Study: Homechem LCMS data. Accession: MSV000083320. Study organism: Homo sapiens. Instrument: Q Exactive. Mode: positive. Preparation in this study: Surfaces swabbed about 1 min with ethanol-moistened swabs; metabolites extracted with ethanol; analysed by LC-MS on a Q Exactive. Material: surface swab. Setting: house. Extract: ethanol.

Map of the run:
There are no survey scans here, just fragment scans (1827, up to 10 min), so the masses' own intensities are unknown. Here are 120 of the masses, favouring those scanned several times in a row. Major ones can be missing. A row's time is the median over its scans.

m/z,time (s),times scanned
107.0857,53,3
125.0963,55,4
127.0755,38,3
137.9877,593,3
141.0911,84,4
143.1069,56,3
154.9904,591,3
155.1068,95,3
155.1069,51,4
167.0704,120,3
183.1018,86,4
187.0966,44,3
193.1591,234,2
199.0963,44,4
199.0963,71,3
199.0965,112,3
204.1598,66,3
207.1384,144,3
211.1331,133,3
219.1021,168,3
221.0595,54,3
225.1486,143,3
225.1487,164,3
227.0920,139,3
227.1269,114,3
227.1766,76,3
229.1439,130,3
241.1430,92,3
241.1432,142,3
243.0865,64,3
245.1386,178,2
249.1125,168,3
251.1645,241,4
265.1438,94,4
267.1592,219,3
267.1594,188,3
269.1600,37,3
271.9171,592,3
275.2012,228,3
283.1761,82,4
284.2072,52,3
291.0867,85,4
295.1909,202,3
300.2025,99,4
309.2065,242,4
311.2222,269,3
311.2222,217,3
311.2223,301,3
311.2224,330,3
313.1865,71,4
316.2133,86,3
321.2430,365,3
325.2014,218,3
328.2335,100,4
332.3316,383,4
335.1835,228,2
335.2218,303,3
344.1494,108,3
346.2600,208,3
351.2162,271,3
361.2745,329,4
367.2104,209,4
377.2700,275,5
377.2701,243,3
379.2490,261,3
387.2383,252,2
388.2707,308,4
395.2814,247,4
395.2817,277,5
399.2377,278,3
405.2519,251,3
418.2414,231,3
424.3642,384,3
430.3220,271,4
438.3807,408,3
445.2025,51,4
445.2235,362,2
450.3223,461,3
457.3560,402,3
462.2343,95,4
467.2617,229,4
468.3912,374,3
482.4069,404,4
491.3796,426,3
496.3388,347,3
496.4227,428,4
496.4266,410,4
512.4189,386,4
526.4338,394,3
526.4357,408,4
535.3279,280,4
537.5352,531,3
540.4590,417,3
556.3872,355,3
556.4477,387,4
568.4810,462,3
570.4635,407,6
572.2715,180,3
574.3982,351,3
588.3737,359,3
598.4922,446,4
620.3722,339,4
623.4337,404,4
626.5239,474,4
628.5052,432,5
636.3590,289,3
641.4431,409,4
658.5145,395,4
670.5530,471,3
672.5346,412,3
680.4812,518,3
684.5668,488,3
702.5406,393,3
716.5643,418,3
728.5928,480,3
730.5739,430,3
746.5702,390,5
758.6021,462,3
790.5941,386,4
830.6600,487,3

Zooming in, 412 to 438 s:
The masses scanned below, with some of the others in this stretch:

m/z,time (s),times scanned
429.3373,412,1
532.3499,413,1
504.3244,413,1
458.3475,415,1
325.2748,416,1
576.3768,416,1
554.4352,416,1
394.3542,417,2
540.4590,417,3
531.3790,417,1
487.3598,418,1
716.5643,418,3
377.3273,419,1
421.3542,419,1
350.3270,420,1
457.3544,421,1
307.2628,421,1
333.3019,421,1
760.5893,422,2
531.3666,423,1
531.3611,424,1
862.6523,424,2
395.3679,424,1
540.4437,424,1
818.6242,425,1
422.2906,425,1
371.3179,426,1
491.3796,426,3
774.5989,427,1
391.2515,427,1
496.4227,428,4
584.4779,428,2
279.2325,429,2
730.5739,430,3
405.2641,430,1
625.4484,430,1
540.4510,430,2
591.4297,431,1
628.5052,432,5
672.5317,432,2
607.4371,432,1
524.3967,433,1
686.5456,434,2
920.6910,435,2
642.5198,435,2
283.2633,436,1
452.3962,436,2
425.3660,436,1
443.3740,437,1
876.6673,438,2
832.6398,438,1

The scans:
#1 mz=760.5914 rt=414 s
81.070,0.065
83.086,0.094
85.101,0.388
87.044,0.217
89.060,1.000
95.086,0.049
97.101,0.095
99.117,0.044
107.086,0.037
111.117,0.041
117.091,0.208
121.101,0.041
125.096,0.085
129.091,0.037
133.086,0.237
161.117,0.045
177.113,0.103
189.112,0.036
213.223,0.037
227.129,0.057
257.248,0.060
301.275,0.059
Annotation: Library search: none. No formula scored well. Small ions: 133.086 C6H13O3+, 117.091 C6H13O2+, 97.101 C7H13+, 89.060 C4H9O2+, 87.044 C4H7O2+, 85.101 C6H13+, 83.086 C6H11+, 81.070 C6H9+.

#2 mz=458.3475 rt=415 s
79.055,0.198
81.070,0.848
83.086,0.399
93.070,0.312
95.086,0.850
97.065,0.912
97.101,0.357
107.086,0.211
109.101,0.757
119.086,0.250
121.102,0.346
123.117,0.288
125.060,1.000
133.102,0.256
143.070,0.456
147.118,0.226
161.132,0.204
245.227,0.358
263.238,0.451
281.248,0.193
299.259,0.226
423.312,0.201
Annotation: Ion C25H48NO6+, likely [M+NH4]+ of C25H44O6; structure open.
Assigned peaks: 423.312 C25H43O5+; 299.259 C18H35O3+; 281.248 C18H33O2+; 263.238 C18H31O+; 245.227 C18H29+; 161.132 C12H17+; 147.118 C11H15+; 143.070 C7H11O3+; 133.102 C10H13+; 125.060 C7H9O2+; 123.117 C9H15+; 121.102 C9H13+; 119.086 C9H11+; 109.101 C8H13+; 107.086 C8H11+; 97.101 C7H13+; 97.065 C6H9O+; 95.086 C7H11+; 93.070 C7H9+; 83.086 C6H11+; 81.070 C6H9+; 79.055 C6H7+

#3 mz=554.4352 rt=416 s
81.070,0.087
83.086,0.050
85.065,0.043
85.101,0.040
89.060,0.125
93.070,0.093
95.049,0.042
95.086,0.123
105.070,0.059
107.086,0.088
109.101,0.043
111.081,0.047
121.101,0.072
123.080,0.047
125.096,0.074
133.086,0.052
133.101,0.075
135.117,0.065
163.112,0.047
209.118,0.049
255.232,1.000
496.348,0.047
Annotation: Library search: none. No formula scored well. Small ions: 135.117 C10H15+, 133.101 C10H13+, 133.086 C6H13O3+, 121.101 C9H13+, 107.086 C8H11+, 105.070 C8H9+, 95.086 C7H11+, 93.070 C7H9+, 89.060 C4H9O2+, 81.070 C6H9+.

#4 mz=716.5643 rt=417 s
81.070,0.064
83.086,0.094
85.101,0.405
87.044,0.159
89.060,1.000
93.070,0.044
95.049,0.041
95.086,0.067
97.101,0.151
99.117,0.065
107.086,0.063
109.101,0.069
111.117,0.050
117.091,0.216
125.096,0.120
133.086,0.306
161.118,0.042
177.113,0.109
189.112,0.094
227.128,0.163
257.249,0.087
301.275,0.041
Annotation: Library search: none. No formula scored well. Small ions: 133.086 C6H13O3+, 117.091 C6H13O2+, 109.101 C8H13+, 107.086 C8H11+, 99.117 C7H15+, 97.101 C7H13+, 95.086 C7H11+, 89.060 C4H9O2+, 87.044 C4H7O2+, 85.101 C6H13+, 83.086 C6H11+, 81.070 C6H9+.

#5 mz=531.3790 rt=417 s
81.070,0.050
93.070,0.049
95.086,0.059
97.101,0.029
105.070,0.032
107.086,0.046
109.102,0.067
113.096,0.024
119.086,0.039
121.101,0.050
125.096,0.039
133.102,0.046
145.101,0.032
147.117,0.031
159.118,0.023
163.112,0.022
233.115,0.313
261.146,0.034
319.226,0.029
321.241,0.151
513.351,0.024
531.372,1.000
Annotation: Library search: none. No formula scored well. Small ions: 163.112 C11H15O+, 147.117 C11H15+, 145.101 C11H13+, 133.102 C10H13+, 121.101 C9H13+, 119.086 C9H11+, 109.102 C8H13+, 107.086 C8H11+, 105.070 C8H9+, 97.101 C7H13+, 95.086 C7H11+, 93.070 C7H9+, 81.070 C6H9+.

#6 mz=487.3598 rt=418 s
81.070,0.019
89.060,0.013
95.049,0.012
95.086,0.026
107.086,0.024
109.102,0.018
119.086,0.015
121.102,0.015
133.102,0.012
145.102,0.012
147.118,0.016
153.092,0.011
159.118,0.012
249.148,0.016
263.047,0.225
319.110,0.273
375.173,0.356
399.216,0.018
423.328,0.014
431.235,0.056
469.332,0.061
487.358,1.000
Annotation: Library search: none. No formula scored well. Small ions: 107.086 C8H11+, 95.086 C7H11+, 81.070 C6H9+.

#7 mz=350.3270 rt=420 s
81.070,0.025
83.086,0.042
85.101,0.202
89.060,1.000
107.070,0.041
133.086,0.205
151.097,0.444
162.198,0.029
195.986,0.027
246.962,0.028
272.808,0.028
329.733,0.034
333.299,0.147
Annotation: [M+NH4]+ of C19H40O4; a weak lead is 2-[2-(2-tridecoxyethoxy)ethoxy]ethanol, CCCCCCCCCCCCCOCCOCCOCCO or something close to it. Likely class: Organooxygen compounds.
Assigned peaks: 333.299 C19H41O4+; 151.097 C6H15O4+; 107.070 C4H11O3+; 85.101 C6H13+; 83.086 C6H11+

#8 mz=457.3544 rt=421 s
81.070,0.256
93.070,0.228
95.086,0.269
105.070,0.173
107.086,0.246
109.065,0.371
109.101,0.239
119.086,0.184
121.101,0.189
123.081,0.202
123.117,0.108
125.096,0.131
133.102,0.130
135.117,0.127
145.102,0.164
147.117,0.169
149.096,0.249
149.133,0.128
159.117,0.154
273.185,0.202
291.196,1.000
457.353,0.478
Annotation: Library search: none. No formula scored well. Small ions: 159.117 C12H15+, 149.133 C11H17+, 149.096 C10H13O+, 147.117 C11H15+, 145.102 C11H13+, 135.117 C10H15+, 133.102 C10H13+, 123.117 C9H15+, 123.081 C8H11O+, 121.101 C9H13+, 119.086 C9H11+, 109.101 C8H13+, 109.065 C7H9O+, 107.086 C8H11+, 105.070 C8H9+, 95.086 C7H11+, 93.070 C7H9+, 81.070 C6H9+.

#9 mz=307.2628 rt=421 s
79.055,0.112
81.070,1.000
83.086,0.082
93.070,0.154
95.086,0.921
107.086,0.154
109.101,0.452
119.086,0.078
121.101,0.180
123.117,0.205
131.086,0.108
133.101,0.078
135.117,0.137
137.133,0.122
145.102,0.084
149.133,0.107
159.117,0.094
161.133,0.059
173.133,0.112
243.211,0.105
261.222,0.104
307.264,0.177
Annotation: Ion C20H35O2+, likely [M+H]+ of C20H34O2; structure open.
Assigned peaks: 307.264 C20H35O2+ precursor; 261.222 C18H29O+; 243.211 C18H27+; 161.133 C12H17+; 159.117 C12H15+; 149.133 C11H17+; 145.102 C11H13+; 137.133 C10H17+; 135.117 C10H15+; 133.101 C10H13+; 131.086 C10H11+; 123.117 C9H15+; 121.101 C9H13+; 119.086 C9H11+; 109.101 C8H13+; 107.086 C8H11+; 95.086 C7H11+; 93.070 C7H9+; 83.086 C6H11+; 81.070 C6H9+; 79.055 C6H7+

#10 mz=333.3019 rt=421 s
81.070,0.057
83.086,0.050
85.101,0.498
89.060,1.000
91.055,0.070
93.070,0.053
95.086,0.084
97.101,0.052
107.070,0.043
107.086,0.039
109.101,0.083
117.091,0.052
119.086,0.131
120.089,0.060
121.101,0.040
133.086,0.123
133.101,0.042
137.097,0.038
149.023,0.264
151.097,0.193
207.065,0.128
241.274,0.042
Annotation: [M+H]+ of C19H40O4; a weak lead is 2-[2-(2-tridecoxyethoxy)ethoxy]ethanol, CCCCCCCCCCCCCOCCOCCOCCO or something close to it. Likely class: Organooxygen compounds.
Possible structures for C19H40O4 [M+H]+ (probability): 2-[2-(2-tridecoxyethoxy)ethoxy]ethanol, CCCCCCCCCCCCCOCCOCCOCCO: 0.17; something else: 0.83
Assigned peaks: 151.097 C6H15O4+; 133.101 C10H13+; 119.086 C9H11+; 117.091 C6H13O2+; 109.101 C8H13+; 107.070 C4H11O3+; 97.101 C7H13+; 95.086 C7H11+; 93.070 C7H9+; 91.055 C7H7+; 85.101 C6H13+; 83.086 C6H11+; 81.070 C6H9+

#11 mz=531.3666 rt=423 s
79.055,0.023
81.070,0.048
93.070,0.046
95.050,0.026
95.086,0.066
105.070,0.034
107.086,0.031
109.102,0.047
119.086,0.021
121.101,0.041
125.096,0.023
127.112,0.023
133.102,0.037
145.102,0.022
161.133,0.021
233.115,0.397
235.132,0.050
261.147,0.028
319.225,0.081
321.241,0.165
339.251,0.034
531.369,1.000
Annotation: Composition C30H52NaO6+; not identified further. A better scan would help confirm this.
Assigned peaks: 531.369 C30H52NaO6+ precursor; 339.251 C18H36NaO4+; 321.241 C18H34NaO3+; 319.225 C18H32NaO3+; 261.147 C14H22NaO3+; 235.132 C12H20NaO3+; 233.115 C12H18NaO3+; 161.133 C12H17+; 145.102 C11H13+; 133.102 C10H13+; 127.112 C8H15O+; 121.101 C9H13+; 119.086 C9H11+; 109.102 C8H13+; 107.086 C8H11+; 105.070 C8H9+; 95.086 C7H11+; 95.050 C6H7O+; 93.070 C7H9+; 81.070 C6H9+; 79.055 C6H7+

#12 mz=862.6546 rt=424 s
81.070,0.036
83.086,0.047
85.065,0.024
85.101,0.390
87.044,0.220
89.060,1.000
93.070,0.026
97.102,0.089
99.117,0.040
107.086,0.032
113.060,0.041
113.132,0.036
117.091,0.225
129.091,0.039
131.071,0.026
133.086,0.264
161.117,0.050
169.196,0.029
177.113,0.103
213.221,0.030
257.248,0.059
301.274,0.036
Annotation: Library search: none. No formula scored well. Small ions: 133.086 C6H13O3+, 117.091 C6H13O2+, 97.102 C7H13+, 89.060 C4H9O2+, 87.044 C4H7O2+, 85.101 C6H13+.

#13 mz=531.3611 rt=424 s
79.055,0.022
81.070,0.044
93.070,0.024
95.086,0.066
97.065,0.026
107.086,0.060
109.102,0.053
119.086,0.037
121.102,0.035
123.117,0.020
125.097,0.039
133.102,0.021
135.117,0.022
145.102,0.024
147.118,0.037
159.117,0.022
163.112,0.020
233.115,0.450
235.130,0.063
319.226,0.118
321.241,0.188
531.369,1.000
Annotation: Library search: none. No formula scored well. Small ions: 147.118 C11H15+, 145.102 C11H13+, 121.102 C9H13+, 119.086 C9H11+, 109.102 C8H13+, 107.086 C8H11+, 97.065 C6H9O+, 95.086 C7H11+, 93.070 C7H9+, 81.070 C6H9+.

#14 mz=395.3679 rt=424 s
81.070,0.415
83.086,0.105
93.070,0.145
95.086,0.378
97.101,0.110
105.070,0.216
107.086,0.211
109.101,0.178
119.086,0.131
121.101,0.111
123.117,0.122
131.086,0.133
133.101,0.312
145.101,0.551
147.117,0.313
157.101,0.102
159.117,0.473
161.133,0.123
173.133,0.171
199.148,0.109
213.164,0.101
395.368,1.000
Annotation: Ion C29H47+, likely [M+H-2H2O]+ of C29H50O2; structure open. Likely class: Steroids and steroid derivatives.
Assigned peaks: 395.368 C29H47+ precursor; 213.164 C16H21+; 199.148 C15H19+; 173.133 C13H17+; 161.133 C12H17+; 159.117 C12H15+; 157.101 C12H13+; 147.117 C11H15+; 145.101 C11H13+; 133.101 C10H13+; 131.086 C10H11+; 123.117 C9H15+; 121.101 C9H13+; 119.086 C9H11+; 109.101 C8H13+; 107.086 C8H11+; 105.070 C8H9+; 97.101 C7H13+; 95.086 C7H11+; 93.070 C7H9+; 83.086 C6H11+; 81.070 C6H9+

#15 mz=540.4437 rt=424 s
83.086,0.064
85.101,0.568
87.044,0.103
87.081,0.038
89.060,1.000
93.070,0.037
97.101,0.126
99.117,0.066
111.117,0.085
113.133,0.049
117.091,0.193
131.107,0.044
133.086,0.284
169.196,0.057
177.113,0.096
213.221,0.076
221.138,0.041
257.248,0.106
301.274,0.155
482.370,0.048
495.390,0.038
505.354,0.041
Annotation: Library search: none. No formula scored well. Small ions: 169.196 C12H25+, 133.086 C6H13O3+, 117.091 C6H13O2+, 111.117 C8H15+, 99.117 C7H15+, 97.101 C7H13+, 89.060 C4H9O2+, 87.044 C4H7O2+, 85.101 C6H13+, 83.086 C6H11+.

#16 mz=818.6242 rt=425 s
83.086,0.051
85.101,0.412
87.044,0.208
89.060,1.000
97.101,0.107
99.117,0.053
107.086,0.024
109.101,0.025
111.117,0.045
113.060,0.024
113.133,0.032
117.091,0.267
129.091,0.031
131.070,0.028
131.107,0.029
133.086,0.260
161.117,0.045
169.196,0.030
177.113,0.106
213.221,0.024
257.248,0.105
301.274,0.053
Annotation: Ion C41H88NO14+, likely [M+NH4]+ of C41H84O14; structure open.
Possible structures for C41H84O14 [M+NH4]+ (probability): CCCCCCCCCCCCCCCOCCOCCOCCOCCOCCOCCOCCOCCOCCOCCOCCOCCOCCO: 0.50; something else: 0.50
Assigned peaks: 301.274 C18H37O3+; 257.248 C16H33O2+; 177.113 C8H17O4+; 161.117 C8H17O3+; 133.086 C6H13O3+; 117.091 C6H13O2+; 111.117 C8H15+; 99.117 C7H15+; 97.101 C7H13+; 89.060 C4H9O2+; 87.044 C4H7O2+; 85.101 C6H13+; 83.086 C6H11+

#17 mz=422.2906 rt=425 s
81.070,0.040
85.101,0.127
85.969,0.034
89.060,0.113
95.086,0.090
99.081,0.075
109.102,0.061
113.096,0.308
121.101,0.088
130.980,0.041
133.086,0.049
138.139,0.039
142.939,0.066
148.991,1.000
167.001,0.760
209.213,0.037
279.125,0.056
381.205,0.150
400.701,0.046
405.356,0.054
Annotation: Tentative composition C24H40NO5+. A better scan would help confirm this. Some main peaks are unassigned, so the spectrum may be mixed.

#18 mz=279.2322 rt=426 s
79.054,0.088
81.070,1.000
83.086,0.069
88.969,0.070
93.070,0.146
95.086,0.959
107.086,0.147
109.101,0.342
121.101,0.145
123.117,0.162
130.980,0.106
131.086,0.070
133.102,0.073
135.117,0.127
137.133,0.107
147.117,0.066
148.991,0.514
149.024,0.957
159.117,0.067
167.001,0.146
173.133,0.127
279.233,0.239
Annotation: Probably FA 18:3, C18H30O2, as [M+H]+.
Assigned peaks: 279.233 C18H31O2+ precursor; 147.117 C11H15+; 137.133 C10H17+; 135.117 C10H15+; 133.102 C10H13+; 131.086 C10H11+; 123.117 C9H15+; 121.101 C9H13+; 109.101 C8H13+; 107.086 C8H11+; 95.086 C7H11+; 93.070 C7H9+; 83.086 C6H11+; 81.070 C6H9+; 79.054 C6H7+

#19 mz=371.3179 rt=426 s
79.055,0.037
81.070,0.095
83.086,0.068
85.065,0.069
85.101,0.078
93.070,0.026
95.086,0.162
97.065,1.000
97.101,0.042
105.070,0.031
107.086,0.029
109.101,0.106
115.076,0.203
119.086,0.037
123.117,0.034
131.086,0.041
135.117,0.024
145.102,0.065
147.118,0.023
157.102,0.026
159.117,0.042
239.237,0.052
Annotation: Tentative composition C22H43O4+. Another ion of the same compound would help confirm this.
Assigned peaks: 239.237 C16H31O+; 159.117 C12H15+; 145.102 C11H13+; 131.086 C10H11+; 115.076 C6H11O2+; 109.101 C8H13+; 97.101 C7H13+; 97.065 C6H9O+; 95.086 C7H11+; 85.101 C6H13+; 85.065 C5H9O+; 83.086 C6H11+; 81.070 C6H9+

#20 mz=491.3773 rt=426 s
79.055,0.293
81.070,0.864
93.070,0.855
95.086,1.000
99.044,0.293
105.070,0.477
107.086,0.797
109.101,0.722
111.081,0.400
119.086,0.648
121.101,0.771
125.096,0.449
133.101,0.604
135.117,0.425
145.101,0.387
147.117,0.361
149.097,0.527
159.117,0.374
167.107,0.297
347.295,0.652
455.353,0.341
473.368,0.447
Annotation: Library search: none. Candidate ion formulas, none certain: C27H55O5S+, score 0.51; C29H52N2O2P+, score 0.10. Top candidate: [M+H]+ of C27H54O5S. If C27H55O5S+: fragment formulas: 473.368 C27H53O4S+, 167.107 C10H15O2+, 159.117 C12H15+, 149.097 C10H13O+, 147.117 C11H15+, 145.101 C11H13+, 135.117 C10H15+, 133.101 C10H13+, 121.101 C9H13+, 119.086 C9H11+, 111.081 C7H11O+, 109.101 C8H13+, 107.086 C8H11+, 105.070 C8H9+, 99.044 C5H7O2+, 95.086 C7H11+, 93.070 C7H9+, 81.070 C6H9+, 79.055 C6H7+.

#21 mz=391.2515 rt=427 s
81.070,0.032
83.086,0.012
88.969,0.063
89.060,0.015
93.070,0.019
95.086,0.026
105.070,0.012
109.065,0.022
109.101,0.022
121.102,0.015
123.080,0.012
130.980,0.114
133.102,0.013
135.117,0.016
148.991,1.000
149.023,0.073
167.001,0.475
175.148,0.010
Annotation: Ion C20H39O5S+, likely [M+H]+ of C20H38O5S; structure open.
Possible structures for C20H38O5S [M+H]+ (probability): CCCCC(CC)COC(=O)CS(=O)CC(=O)OCC(CC)CCCC (in silico): 0.13; bis(2-ethylhexyl) 2-hydroxysulfanylbutanedioate, CCCCC(CC)COC(=O)CC(SO)C(=O)OCC(CC)CCCC: 0.04; something else: 0.83
Assigned peaks: 167.001 C4H7O5S+; 148.991 C4H5O4S+; 130.980 C4H3O3S+; 88.969 C2HO2S+

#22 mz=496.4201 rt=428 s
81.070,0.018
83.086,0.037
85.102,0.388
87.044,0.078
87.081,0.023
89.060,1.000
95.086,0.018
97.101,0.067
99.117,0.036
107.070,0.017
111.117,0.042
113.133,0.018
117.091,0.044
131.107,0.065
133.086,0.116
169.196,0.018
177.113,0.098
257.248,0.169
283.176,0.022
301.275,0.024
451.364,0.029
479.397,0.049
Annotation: [M+NH4]+ of C26H54O7; a weak lead is 3,6,9,12,15,18-Hexaoxadotriacontan-1-ol, CCCCCCCCCCCCCCOCCOCCOCCOCCOCCOCCO or something close to it.
Possible structures for C26H54O7 [M+NH4]+ (probability): 3,6,9,12,15,18-Hexaoxadotriacontan-1-ol, CCCCCCCCCCCCCCOCCOCCOCCOCCOCCOCCO: 0.29; CCCCCCCCCCCCOCCOCCOCCOCCOCC(C)OCC(C)O (in silico): 0.04; something else: 0.67
Assigned peaks: 479.397 C26H55O7+; 257.248 C16H33O2+; 131.107 C7H15O2+; 117.091 C6H13O2+; 111.117 C8H15+; 97.101 C7H13+; 87.044 C4H7O2+; 85.102 C6H13+

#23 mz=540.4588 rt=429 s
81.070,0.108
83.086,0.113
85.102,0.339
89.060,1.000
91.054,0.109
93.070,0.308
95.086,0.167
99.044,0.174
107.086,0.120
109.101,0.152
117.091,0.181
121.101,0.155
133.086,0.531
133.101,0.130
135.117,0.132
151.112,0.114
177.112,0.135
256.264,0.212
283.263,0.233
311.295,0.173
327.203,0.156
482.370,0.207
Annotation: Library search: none. No formula scored well. Small ions: 151.112 C10H15O+, 135.117 C10H15+, 133.101 C10H13+, 133.086 C6H13O3+, 121.101 C9H13+, 117.091 C6H13O2+, 109.101 C8H13+, 107.086 C8H11+, 99.044 C5H7O2+, 95.086 C7H11+, 93.070 C7H9+, 91.054 C7H7+, 89.060 C4H9O2+, 85.102 C6H13+, 83.086 C6H11+, 81.070 C6H9+.

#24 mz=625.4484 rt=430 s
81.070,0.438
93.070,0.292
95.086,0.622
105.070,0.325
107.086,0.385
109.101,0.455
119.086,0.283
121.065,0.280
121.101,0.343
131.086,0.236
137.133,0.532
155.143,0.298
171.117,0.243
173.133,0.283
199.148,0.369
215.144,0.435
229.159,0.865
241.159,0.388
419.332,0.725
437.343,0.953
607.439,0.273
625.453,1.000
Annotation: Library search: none. Candidate ion formulas, none certain: C39H61O6+, score 0.88. Top candidate: [M+H]+ of C39H60O6. If C39H61O6+: fragment formulas: 607.439 C39H59O5+, 437.343 C30H45O2+, 419.332 C30H43O+, 241.159 C17H21O+, 229.159 C16H21O+, 215.144 C15H19O+, 199.148 C15H19+, 173.133 C13H17+, 171.117 C13H15+, 155.143 C10H19O+, 137.133 C10H17+, 131.086 C10H11+, 121.101 C9H13+, 121.065 C8H9O+, 119.086 C9H11+, 109.101 C8H13+, 107.086 C8H11+, 105.070 C8H9+, 95.086 C7H11+, 93.070 C7H9+, 81.070 C6H9+. Losses from the precursor: H2O to 607.439.

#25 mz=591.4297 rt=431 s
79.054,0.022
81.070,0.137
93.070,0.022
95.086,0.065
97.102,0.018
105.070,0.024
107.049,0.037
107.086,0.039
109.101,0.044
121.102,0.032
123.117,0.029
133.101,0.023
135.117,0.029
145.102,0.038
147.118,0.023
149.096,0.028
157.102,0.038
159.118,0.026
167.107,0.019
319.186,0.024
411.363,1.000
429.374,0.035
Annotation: [M+H]+ of C35H58O7; a weak lead is CCC(CCC(C)C1CCC2C3C(=O)C=C4CC(OC5OC(CO)C(O)C(O)C5O)CCC4(C)C3CCC12C)C(C)C or something close to it.
Assigned peaks: 411.363 C29H47O+; 109.101 C8H13+; 95.086 C7H11+; 81.070 C6H9+

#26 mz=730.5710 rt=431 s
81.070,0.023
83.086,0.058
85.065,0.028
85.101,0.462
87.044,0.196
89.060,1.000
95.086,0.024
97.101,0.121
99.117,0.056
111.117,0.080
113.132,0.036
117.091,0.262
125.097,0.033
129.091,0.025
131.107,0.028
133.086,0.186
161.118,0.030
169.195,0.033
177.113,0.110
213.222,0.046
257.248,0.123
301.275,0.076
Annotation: [M+NH4]+ of C37H76O12; a weak lead is CCCCCCCCCCCCCCCOCCOCCOCCOCCOCCOCCOCCOCCOCCOCCOCCO or something close to it. Likely class: Organooxygen compounds.
Possible structures for C37H76O12 [M+NH4]+ (probability): CCCCCCCCCCCCCCCOCCOCCOCCOCCOCCOCCOCCOCCOCCOCCOCCO: 0.41; something else: 0.59
Assigned peaks: 301.275 C18H37O3+; 257.248 C16H33O2+; 213.222 C14H29O+; 177.113 C8H17O4+; 133.086 C6H13O3+; 117.091 C6H13O2+; 111.117 C8H15+; 99.117 C7H15+; 97.101 C7H13+; 89.060 C4H9O2+; 87.044 C4H7O2+; 85.101 C6H13+; 83.086 C6H11+

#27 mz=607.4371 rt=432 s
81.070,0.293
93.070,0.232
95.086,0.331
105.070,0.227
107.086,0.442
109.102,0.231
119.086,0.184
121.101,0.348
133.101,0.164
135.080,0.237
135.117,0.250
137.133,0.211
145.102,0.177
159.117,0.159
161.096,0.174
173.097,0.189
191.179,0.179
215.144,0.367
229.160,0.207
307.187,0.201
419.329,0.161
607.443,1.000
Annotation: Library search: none. Candidate ion formulas, none certain: C39H59O5+, score 0.76. Top candidate: [M+H]+ of C39H58O5. If C39H59O5+: assigned product ions: 229.160 C16H21O+, 215.144 C15H19O+, 191.179 C14H23+, 173.097 C12H13O+, 161.096 C11H13O+, 159.117 C12H15+, 145.102 C11H13+, 137.133 C10H17+, 135.117 C10H15+, 135.080 C9H11O+, 133.101 C10H13+, 121.101 C9H13+, 119.086 C9H11+, 109.102 C8H13+, 107.086 C8H11+, 105.070 C8H9+, 95.086 C7H11+, 93.070 C7H9+, 81.070 C6H9+.

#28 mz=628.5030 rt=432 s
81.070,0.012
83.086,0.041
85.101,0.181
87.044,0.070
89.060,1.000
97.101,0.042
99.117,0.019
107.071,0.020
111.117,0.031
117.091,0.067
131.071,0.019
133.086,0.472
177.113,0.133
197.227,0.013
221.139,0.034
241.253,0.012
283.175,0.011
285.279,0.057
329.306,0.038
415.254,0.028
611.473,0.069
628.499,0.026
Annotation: [M+NH4]+ of C32H66O10; a weak lead is CCCCCCCCCCCCCCOCCOCCOCCOCCOCCOCCOCCOCCOCCO or something close to it. Likely class: Organooxygen compounds.
Assigned peaks: 628.499 C32H70NO10+ precursor; 611.473 C32H67O10+; 285.279 C18H37O2+; 177.113 C8H17O4+; 133.086 C6H13O3+; 117.091 C6H13O2+; 97.101 C7H13+; 89.060 C4H9O2+; 87.044 C4H7O2+; 85.101 C6H13+; 83.086 C6H11+

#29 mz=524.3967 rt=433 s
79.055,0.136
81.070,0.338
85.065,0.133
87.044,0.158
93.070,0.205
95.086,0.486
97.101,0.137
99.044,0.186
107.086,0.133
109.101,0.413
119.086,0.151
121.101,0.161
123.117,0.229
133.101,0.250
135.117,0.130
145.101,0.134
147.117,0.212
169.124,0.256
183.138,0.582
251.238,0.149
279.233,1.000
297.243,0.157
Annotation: Tentative composition C30H54NO6+. A better scan would help confirm this.
Assigned peaks: 297.243 C18H33O3+; 279.233 C18H31O2+; 251.238 C17H31O+; 183.138 C11H19O2+; 147.117 C11H15+; 145.101 C11H13+; 135.117 C10H15+; 133.101 C10H13+; 123.117 C9H15+; 121.101 C9H13+; 119.086 C9H11+; 109.101 C8H13+; 107.086 C8H11+; 99.044 C5H7O2+; 97.101 C7H13+; 95.086 C7H11+; 93.070 C7H9+; 87.044 C4H7O2+; 85.065 C5H9O+; 81.070 C6H9+; 79.055 C6H7+

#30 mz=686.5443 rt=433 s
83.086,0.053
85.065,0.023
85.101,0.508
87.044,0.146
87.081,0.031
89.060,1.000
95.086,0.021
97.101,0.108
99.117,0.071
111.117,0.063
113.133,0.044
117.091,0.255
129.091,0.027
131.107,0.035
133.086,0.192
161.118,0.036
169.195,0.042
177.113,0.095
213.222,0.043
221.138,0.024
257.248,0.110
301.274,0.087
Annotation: [M+NH4]+ of C35H72O11; a weak lead is CCCCCCCCCCCCCCCOCCOCCOCCOCCOCCOCCOCCOCCOCCOCCO or something close to it.
Assigned peaks: 301.274 C18H37O3+; 257.248 C16H33O2+; 213.222 C14H29O+; 177.113 C8H17O4+; 169.195 C12H25+; 133.086 C6H13O3+; 117.091 C6H13O2+; 113.133 C8H17+; 111.117 C8H15+; 99.117 C7H15+; 97.101 C7H13+; 89.060 C4H9O2+; 87.044 C4H7O2+; 85.101 C6H13+; 83.086 C6H11+

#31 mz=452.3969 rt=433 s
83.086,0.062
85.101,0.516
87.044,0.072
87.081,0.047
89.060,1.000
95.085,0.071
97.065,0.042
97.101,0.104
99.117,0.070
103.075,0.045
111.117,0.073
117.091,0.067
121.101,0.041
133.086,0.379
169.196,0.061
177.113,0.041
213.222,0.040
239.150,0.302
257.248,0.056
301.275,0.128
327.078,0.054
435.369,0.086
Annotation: [M+NH4]+ of C24H50O6; a weak lead is CCCCCCCCCCCCCCOCCOCCOCCOCCOCCO or something close to it.
Assigned peaks: 435.369 C24H51O6+; 239.150 C10H23O6+; 169.196 C12H25+; 121.101 C9H13+; 117.091 C6H13O2+; 111.117 C8H15+; 103.075 C5H11O2+; 99.117 C7H15+; 97.101 C7H13+; 97.065 C6H9O+; 95.085 C7H11+; 87.081 C5H11O+; 87.044 C4H7O2+; 85.101 C6H13+; 83.086 C6H11+

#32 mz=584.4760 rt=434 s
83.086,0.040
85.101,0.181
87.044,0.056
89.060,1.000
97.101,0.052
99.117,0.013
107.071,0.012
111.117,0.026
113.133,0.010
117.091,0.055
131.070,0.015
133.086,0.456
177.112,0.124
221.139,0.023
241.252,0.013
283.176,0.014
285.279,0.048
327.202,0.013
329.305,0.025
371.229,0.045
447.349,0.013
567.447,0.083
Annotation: [M+NH4]+ of C30H62O9; a weak lead is CCCCCCCCCCCCCCOCCOCCOCCOCCOCCOCCOCCOCCO or something close to it.
Assigned peaks: 567.447 C30H63O9+; 371.229 C16H35O9+; 285.279 C18H37O2+; 177.112 C8H17O4+; 133.086 C6H13O3+; 117.091 C6H13O2+; 97.101 C7H13+; 89.060 C4H9O2+; 87.044 C4H7O2+; 85.101 C6H13+; 83.086 C6H11+

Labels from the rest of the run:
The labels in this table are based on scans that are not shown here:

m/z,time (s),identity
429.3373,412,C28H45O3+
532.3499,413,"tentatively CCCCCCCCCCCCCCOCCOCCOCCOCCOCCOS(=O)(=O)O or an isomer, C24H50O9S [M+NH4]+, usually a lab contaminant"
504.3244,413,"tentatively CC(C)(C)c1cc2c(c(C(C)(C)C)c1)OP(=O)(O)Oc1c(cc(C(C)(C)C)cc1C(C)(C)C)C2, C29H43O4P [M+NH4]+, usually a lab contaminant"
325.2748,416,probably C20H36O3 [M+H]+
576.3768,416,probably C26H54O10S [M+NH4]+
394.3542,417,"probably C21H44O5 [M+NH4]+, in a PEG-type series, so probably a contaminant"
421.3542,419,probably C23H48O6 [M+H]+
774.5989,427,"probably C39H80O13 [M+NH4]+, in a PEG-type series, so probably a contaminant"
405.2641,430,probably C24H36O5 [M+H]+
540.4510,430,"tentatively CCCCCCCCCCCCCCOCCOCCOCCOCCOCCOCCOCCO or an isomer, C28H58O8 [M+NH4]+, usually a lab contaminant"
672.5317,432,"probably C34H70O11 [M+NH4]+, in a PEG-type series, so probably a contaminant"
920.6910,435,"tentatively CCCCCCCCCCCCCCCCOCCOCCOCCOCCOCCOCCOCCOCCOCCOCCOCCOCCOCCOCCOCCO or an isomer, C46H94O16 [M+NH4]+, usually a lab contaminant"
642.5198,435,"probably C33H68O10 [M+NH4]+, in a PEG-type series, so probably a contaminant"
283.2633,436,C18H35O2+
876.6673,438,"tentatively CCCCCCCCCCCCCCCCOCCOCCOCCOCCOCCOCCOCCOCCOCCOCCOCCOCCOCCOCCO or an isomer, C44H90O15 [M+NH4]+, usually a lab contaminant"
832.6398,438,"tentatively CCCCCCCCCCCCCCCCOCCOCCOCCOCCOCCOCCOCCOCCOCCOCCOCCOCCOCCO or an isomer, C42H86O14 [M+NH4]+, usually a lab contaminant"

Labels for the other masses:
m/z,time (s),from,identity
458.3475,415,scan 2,probably C25H44O6 [M+NH4]+
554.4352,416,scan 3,no label
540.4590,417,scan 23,no label
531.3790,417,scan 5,no label
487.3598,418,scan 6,no label
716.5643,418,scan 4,no label
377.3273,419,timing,"probably [M+H]+ of the molecule that gives 394.3542 (C21H44O5), in a PEG-type series, so probably a contaminant"
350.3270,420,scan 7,"tentatively 2-[2-(2-tridecoxyethoxy)ethoxy]ethanol or an isomer, C19H40O4 [M+NH4]+, usually a lab contaminant"
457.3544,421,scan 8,no label
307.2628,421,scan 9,probably C20H34O2 [M+H]+
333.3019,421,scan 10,"tentatively 2-[2-(2-tridecoxyethoxy)ethoxy]ethanol or an isomer, C19H40O4 [M+H]+, usually a lab contaminant"
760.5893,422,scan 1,no label
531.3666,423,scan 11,probably C30H52NaO6+
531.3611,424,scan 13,no label
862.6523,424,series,"probably a PEG-type polymer or detergent, one of a series with steps of C2H4O"
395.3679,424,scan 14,probably C29H50O2 [M+H-2H2O]+
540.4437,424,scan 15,no label
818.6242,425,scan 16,"probably C41H84O14 [M+NH4]+, in a PEG-type series, so probably a contaminant"
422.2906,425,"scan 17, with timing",probably [M+NH4]+ of the molecule that gives 405.2641 (C24H36O5)
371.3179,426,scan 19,tentatively C22H43O4+
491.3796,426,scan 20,no label
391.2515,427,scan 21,probably C20H38O5S [M+H]+
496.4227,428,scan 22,"tentatively 3,6,9,12,15,18-Hexaoxadotriacontan-1-ol or an isomer, C26H54O7 [M+NH4]+, usually a lab contaminant"
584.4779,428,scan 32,"tentatively CCCCCCCCCCCCCCOCCOCCOCCOCCOCCOCCOCCOCCO or an isomer, C30H62O9 [M+NH4]+, usually a lab contaminant"
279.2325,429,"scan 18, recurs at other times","likely FA 18:3, C18H30O2 [M+H]+ (perhaps background, or a peak's tail)"
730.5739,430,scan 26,"tentatively CCCCCCCCCCCCCCCOCCOCCOCCOCCOCCOCCOCCOCCOCCOCCOCCO or an isomer, C37H76O12 [M+NH4]+, usually a lab contaminant"
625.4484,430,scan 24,no label
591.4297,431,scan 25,"tentatively CCC(CCC(C)C1CCC2C3C(=O)C=C4CC(OC5OC(CO)C(O)C(O)C5O)CCC4(C)C3CCC12C)C(C)C or an isomer, C35H58O7 [M+H]+"
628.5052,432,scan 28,"tentatively CCCCCCCCCCCCCCOCCOCCOCCOCCOCCOCCOCCOCCOCCO or an isomer, C32H66O10 [M+NH4]+, usually a lab contaminant"
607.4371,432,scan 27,no label
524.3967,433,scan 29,tentatively C30H54NO6+
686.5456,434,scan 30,"tentatively CCCCCCCCCCCCCCCOCCOCCOCCOCCOCCOCCOCCOCCOCCOCCO or an isomer, C35H72O11 [M+NH4]+, usually a lab contaminant"
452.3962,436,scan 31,"tentatively CCCCCCCCCCCCCCOCCOCCOCCOCCOCCO or an isomer, C24H50O6 [M+NH4]+, usually a lab contaminant"
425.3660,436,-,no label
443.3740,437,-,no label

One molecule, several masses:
- At 417 s, 2 masses probably come from one molecule, C21H44O5, in a PEG-type series, so probably a contaminant: 394.3542 [M+NH4]+ and 377.3273 [M+H]+.
- At 430 s, 2 masses probably come from one molecule, C24H36O5: 405.2641 [M+H]+ and 422.2906 [M+NH4]+.